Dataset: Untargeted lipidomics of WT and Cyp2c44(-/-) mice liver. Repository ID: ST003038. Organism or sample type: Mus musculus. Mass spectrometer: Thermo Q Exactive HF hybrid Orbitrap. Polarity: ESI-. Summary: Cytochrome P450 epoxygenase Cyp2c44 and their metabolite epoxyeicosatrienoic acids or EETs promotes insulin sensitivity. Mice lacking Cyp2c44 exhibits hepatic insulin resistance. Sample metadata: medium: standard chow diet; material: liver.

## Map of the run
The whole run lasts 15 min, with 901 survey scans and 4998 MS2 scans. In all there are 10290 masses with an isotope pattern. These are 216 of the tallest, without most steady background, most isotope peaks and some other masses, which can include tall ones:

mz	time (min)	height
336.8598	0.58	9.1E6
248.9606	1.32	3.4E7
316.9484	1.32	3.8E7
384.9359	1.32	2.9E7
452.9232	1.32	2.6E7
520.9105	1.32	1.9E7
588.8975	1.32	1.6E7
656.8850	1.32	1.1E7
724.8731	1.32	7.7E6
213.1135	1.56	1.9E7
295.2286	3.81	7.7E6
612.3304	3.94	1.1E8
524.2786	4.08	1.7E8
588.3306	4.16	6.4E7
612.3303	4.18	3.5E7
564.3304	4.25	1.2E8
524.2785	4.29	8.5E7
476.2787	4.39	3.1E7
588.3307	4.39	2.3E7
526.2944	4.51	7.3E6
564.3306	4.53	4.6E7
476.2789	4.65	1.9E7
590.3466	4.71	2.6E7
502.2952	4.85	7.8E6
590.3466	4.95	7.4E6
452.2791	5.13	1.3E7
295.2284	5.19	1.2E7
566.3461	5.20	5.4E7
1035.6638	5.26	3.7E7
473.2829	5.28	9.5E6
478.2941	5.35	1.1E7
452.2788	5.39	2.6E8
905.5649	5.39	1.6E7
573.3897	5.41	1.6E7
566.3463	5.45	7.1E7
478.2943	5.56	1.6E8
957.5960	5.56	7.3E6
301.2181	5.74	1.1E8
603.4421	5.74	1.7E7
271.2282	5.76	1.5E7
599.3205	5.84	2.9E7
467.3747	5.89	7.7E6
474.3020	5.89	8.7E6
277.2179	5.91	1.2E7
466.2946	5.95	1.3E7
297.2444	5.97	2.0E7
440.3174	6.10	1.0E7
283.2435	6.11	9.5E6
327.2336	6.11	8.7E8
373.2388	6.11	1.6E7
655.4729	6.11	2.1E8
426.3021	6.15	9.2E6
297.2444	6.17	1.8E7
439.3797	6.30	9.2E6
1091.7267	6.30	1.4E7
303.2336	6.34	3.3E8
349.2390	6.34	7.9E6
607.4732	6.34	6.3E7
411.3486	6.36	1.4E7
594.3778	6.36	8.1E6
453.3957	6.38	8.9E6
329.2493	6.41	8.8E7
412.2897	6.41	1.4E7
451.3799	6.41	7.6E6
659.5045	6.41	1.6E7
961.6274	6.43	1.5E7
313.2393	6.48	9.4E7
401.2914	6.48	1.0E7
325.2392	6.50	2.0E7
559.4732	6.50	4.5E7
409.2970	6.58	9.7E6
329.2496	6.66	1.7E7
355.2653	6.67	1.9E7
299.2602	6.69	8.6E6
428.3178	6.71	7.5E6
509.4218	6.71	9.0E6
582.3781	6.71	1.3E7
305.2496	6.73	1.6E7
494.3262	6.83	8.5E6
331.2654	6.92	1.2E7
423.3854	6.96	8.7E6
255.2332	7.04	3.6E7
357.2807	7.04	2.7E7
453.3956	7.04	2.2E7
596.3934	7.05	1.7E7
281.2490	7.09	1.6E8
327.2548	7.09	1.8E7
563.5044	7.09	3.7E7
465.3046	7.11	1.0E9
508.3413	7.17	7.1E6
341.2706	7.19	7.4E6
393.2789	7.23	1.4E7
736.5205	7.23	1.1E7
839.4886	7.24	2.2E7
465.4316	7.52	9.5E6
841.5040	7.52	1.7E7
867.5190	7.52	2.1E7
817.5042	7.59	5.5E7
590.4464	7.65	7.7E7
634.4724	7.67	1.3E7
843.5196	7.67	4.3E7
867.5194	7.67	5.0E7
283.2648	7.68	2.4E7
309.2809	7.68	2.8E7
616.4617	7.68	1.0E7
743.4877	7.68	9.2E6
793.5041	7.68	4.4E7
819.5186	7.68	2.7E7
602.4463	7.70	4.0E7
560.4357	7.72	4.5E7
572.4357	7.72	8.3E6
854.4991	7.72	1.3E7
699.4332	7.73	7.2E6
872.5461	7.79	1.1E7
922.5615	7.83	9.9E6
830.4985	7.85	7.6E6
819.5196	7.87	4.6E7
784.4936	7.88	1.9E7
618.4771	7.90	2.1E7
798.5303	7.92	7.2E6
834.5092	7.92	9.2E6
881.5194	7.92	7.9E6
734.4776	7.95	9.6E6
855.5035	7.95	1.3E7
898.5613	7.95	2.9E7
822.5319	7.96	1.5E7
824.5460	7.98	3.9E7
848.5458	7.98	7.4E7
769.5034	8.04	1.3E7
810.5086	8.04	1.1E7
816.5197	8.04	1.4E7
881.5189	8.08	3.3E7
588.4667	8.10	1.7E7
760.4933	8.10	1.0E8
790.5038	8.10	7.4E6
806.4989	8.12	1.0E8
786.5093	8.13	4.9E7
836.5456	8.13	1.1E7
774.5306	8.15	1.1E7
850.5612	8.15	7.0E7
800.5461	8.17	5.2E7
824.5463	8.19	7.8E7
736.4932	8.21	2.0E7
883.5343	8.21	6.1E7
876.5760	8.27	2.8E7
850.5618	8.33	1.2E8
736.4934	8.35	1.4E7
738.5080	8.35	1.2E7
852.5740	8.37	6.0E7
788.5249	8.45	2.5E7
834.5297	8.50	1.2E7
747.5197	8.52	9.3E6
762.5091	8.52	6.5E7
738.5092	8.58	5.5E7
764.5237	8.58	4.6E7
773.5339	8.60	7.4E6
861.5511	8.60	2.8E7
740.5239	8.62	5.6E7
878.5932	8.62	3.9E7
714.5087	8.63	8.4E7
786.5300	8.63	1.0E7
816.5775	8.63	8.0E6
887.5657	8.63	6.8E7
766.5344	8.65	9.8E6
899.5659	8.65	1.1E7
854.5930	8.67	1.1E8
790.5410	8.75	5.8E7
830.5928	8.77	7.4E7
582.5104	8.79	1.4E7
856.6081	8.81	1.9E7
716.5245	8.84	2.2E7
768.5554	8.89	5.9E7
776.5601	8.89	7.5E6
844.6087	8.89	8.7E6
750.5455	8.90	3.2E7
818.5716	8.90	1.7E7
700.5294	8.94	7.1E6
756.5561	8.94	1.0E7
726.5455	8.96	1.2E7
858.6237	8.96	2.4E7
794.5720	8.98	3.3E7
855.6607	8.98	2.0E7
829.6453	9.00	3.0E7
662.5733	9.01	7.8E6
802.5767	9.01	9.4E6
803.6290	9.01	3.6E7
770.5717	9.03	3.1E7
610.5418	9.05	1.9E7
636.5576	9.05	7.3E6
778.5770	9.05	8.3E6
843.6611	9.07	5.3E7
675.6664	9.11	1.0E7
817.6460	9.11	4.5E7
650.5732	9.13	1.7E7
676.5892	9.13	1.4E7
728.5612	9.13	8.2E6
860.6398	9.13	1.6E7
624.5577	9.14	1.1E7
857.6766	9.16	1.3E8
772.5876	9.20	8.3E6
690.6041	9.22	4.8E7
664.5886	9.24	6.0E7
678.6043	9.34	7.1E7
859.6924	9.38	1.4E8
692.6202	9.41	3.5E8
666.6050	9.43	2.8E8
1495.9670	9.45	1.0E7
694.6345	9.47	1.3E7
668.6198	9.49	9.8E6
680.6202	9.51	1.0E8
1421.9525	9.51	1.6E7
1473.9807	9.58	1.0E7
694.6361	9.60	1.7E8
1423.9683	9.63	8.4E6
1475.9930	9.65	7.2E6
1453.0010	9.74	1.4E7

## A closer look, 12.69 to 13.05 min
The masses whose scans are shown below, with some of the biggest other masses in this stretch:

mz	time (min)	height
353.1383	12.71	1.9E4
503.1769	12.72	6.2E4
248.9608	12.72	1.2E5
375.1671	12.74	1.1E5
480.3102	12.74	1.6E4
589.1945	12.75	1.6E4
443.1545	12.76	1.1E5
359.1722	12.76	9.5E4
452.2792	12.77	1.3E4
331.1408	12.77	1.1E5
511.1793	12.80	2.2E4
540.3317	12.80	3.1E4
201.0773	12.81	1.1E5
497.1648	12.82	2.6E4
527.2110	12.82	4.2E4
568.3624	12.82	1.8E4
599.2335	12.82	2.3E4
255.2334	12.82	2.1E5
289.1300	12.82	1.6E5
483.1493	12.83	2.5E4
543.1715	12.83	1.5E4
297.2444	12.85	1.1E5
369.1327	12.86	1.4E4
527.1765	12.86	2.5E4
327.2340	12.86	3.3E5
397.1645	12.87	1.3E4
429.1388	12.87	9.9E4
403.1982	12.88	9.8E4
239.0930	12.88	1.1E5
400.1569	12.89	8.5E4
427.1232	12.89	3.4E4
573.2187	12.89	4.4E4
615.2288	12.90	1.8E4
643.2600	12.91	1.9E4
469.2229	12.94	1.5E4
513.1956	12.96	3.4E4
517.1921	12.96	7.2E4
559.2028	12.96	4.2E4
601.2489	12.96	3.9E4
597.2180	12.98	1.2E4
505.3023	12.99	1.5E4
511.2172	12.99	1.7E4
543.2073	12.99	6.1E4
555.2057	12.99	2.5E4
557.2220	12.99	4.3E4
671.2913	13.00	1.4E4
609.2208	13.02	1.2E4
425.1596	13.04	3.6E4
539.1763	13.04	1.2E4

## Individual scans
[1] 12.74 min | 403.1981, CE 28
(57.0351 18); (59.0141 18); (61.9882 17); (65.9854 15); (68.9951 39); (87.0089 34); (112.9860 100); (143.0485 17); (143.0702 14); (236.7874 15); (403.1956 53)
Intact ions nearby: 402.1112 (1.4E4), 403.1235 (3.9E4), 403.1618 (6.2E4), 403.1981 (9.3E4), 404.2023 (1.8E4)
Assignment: Ion formula probably C19H31O9-. The call may need more than this one scan. Much of the strong signal is not assigned to this ion. The spectrum may be mixed.

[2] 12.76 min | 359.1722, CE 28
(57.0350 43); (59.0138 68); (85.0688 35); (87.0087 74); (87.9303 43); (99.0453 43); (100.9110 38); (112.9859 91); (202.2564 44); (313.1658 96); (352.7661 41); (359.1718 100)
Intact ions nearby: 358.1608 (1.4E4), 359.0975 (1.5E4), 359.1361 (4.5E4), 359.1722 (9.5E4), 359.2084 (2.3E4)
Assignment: Fragments: 313.1658 C16H25O6-, 99.0453 C5H7O2-, 87.0087 C3H3O3-, 59.0138 C2H3O2-, 57.0350 C3H5O-. Ion formula probably C17H27O8-.

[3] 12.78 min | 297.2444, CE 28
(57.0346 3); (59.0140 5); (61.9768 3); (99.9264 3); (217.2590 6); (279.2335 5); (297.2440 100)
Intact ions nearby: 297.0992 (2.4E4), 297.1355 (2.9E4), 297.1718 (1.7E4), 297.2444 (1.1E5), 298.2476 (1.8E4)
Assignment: Assigned ions: 279.2335 C18H31O2-, 59.0140 C2H3O2-, 57.0346 C3H5O-. Composition C18H33O3-; not identified further.

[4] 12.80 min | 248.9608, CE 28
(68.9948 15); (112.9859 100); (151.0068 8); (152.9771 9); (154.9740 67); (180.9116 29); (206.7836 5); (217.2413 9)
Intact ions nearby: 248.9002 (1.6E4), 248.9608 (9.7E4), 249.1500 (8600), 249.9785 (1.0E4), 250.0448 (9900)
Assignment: Likely inorganic or metal-containing ion.

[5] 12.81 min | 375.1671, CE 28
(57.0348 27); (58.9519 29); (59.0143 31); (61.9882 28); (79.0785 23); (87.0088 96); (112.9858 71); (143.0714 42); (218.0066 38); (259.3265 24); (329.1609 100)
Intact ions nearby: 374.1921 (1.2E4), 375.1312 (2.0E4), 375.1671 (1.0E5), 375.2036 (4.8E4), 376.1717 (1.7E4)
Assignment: Ion formula probably C17H27O9-. This scan alone may not settle the call.

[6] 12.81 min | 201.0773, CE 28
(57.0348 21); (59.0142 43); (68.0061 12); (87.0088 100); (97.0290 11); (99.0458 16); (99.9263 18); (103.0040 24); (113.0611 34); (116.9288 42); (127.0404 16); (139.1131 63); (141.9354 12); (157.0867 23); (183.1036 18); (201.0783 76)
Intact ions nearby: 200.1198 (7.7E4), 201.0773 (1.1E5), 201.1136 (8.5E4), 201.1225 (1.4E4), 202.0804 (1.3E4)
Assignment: Ion formula probably C9H13O5-. The call may need more than this one scan. The spectrum may be mixed.

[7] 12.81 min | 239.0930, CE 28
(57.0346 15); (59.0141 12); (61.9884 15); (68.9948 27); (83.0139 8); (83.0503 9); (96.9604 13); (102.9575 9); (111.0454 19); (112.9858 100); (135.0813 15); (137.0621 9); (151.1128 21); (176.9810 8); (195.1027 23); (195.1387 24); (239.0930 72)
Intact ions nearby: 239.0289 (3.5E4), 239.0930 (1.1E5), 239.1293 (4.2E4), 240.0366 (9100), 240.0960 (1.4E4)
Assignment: Composition C12H15O5-; not identified further. Another ion of the same compound would help confirm this.

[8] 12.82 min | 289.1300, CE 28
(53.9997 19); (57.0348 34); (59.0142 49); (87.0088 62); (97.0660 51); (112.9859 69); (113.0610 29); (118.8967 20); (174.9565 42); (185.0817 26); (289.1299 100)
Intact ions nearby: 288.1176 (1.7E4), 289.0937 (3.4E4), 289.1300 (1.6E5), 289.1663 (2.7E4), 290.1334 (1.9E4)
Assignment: Ion formula probably C13H21O7-. Another ion of the same compound would help confirm this.

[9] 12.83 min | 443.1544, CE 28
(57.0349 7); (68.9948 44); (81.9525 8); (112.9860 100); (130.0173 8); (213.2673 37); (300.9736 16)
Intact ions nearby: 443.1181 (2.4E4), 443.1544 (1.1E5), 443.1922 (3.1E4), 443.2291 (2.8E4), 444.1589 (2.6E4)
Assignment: Ion formula probably C18H28NaO11-. Another ion of the same compound would help confirm this.

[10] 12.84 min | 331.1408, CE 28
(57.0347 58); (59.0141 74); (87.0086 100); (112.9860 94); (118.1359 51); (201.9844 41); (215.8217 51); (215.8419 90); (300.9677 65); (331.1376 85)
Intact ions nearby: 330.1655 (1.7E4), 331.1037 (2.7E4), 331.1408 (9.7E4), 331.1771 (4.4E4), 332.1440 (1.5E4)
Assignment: Assigned product ions: 87.0086 C3H3O3-, 59.0141 C2H3O2-, 57.0347 C3H5O-. Ion formula probably C15H23O8-.

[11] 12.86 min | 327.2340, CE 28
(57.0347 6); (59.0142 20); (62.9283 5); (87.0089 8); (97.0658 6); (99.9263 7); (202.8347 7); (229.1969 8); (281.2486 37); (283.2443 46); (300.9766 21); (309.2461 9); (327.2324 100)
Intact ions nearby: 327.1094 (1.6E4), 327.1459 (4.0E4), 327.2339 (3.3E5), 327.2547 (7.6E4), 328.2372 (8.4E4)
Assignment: Peaks explained: 283.2443 C21H31-, 59.0142 C2H3O2-. Composition C22H31O2-; not identified further. May be an in-source fragment.

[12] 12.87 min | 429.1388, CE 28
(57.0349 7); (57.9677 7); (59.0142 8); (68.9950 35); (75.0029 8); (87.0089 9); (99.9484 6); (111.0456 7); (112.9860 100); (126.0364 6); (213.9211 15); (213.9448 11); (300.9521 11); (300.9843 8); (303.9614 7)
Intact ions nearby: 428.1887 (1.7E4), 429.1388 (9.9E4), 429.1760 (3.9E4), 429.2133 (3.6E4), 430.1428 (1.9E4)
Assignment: Small ions: 111.0456 C6H7O2-, 87.0089 C3H3O3-, 59.0142 C2H3O2-, 57.0349 C3H5O-. The spectrum may be mixed.

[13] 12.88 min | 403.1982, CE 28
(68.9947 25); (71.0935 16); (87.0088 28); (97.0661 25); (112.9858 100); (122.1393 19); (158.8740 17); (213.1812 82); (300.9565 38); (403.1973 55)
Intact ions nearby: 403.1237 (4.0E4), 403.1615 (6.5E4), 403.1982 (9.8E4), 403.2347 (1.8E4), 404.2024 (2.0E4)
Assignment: Small ions: 97.0661 C6H9O-, 87.0088 C3H3O3-. The spectrum may be mixed.

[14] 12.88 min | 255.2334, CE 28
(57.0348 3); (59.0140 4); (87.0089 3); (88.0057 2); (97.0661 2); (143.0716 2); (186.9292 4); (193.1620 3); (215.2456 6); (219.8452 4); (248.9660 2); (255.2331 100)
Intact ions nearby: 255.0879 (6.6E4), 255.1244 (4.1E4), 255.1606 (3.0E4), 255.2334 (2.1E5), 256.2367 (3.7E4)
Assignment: Assigned product ions: 97.0661 C6H9O-, 59.0140 C2H3O2-, 57.0348 C3H5O-. Composition C16H31O2-; not identified further. May be an in-source fragment.

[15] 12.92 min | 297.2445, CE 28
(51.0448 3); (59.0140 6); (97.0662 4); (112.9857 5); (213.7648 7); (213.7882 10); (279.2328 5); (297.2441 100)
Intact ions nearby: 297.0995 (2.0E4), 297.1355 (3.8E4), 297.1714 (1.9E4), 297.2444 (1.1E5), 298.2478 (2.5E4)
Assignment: Fragment formulas: 279.2328 C18H31O2-, 97.0662 C6H9O-, 59.0140 C2H3O2-. Ion formula probably C18H33O3-. The spectrum may be mixed.

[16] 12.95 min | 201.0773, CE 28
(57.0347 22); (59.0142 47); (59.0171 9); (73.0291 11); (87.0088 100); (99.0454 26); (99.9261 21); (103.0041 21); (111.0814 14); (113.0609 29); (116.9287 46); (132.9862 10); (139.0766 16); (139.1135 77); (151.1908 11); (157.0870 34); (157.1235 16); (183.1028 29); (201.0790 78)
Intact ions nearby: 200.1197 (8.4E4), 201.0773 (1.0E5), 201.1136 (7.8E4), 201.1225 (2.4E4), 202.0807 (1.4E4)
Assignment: Neutral losses: CO2 to 157.0870. Small ions: 157.0870 C8H13O3-, 113.0609 C6H9O2-, 99.0454 C5H7O2-, 87.0088 C3H3O3-, 59.0142 C2H3O2-. The spectrum may be mixed.

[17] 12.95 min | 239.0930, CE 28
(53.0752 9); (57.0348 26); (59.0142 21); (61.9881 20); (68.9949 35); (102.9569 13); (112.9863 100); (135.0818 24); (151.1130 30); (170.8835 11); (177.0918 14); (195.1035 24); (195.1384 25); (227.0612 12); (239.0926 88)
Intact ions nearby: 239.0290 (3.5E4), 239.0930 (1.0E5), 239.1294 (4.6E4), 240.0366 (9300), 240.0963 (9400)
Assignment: Composition C12H15O5-; not identified further. Another ion of the same compound would help confirm this.

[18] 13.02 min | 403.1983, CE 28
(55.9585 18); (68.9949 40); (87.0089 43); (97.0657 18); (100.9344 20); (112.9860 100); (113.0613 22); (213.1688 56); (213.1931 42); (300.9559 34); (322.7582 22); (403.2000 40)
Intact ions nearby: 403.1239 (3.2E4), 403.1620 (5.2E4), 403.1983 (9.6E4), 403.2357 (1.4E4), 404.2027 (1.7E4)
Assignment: Small ions: 113.0613 C6H9O2-, 97.0657 C6H9O-, 87.0089 C3H3O3-. The spectrum may be mixed.

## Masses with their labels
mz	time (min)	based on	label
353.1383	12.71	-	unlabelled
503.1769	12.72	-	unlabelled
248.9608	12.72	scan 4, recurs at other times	probably an inorganic or metal-containing ion (perhaps background, or a peak's tail)
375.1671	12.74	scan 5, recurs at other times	tentatively C17H27O9- (perhaps background, or a peak's tail)
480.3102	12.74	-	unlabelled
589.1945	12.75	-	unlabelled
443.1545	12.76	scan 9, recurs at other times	tentatively C18H28NaO11- (perhaps background, or a peak's tail)
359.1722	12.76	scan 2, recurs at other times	tentatively C17H27O8- (perhaps background, or a peak's tail)
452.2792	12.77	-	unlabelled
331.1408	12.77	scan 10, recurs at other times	tentatively C15H23O8- (perhaps background, or a peak's tail)
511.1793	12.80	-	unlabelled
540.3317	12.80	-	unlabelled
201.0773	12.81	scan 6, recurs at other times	tentatively C9H13O5- (the spectrum may be mixed) (perhaps background, or a peak's tail)
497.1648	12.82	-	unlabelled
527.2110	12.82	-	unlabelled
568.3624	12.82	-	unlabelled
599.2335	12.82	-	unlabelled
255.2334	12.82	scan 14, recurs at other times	probably C16H31O2- (perhaps background, or a peak's tail)
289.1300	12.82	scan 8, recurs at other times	tentatively C13H21O7- (perhaps background, or a peak's tail)
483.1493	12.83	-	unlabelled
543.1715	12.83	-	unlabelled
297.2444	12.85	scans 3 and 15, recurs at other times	C18H33O3- (perhaps background, or a peak's tail)
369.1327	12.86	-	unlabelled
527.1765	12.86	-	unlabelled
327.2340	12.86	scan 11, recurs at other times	probably C22H31O2- (perhaps background, or a peak's tail)
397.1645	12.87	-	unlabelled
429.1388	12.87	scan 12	unlabelled
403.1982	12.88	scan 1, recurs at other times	tentatively C19H31O9- (the spectrum may be mixed) (perhaps background, or a peak's tail)
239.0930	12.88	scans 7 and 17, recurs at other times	probably C12H15O5- (perhaps background, or a peak's tail)
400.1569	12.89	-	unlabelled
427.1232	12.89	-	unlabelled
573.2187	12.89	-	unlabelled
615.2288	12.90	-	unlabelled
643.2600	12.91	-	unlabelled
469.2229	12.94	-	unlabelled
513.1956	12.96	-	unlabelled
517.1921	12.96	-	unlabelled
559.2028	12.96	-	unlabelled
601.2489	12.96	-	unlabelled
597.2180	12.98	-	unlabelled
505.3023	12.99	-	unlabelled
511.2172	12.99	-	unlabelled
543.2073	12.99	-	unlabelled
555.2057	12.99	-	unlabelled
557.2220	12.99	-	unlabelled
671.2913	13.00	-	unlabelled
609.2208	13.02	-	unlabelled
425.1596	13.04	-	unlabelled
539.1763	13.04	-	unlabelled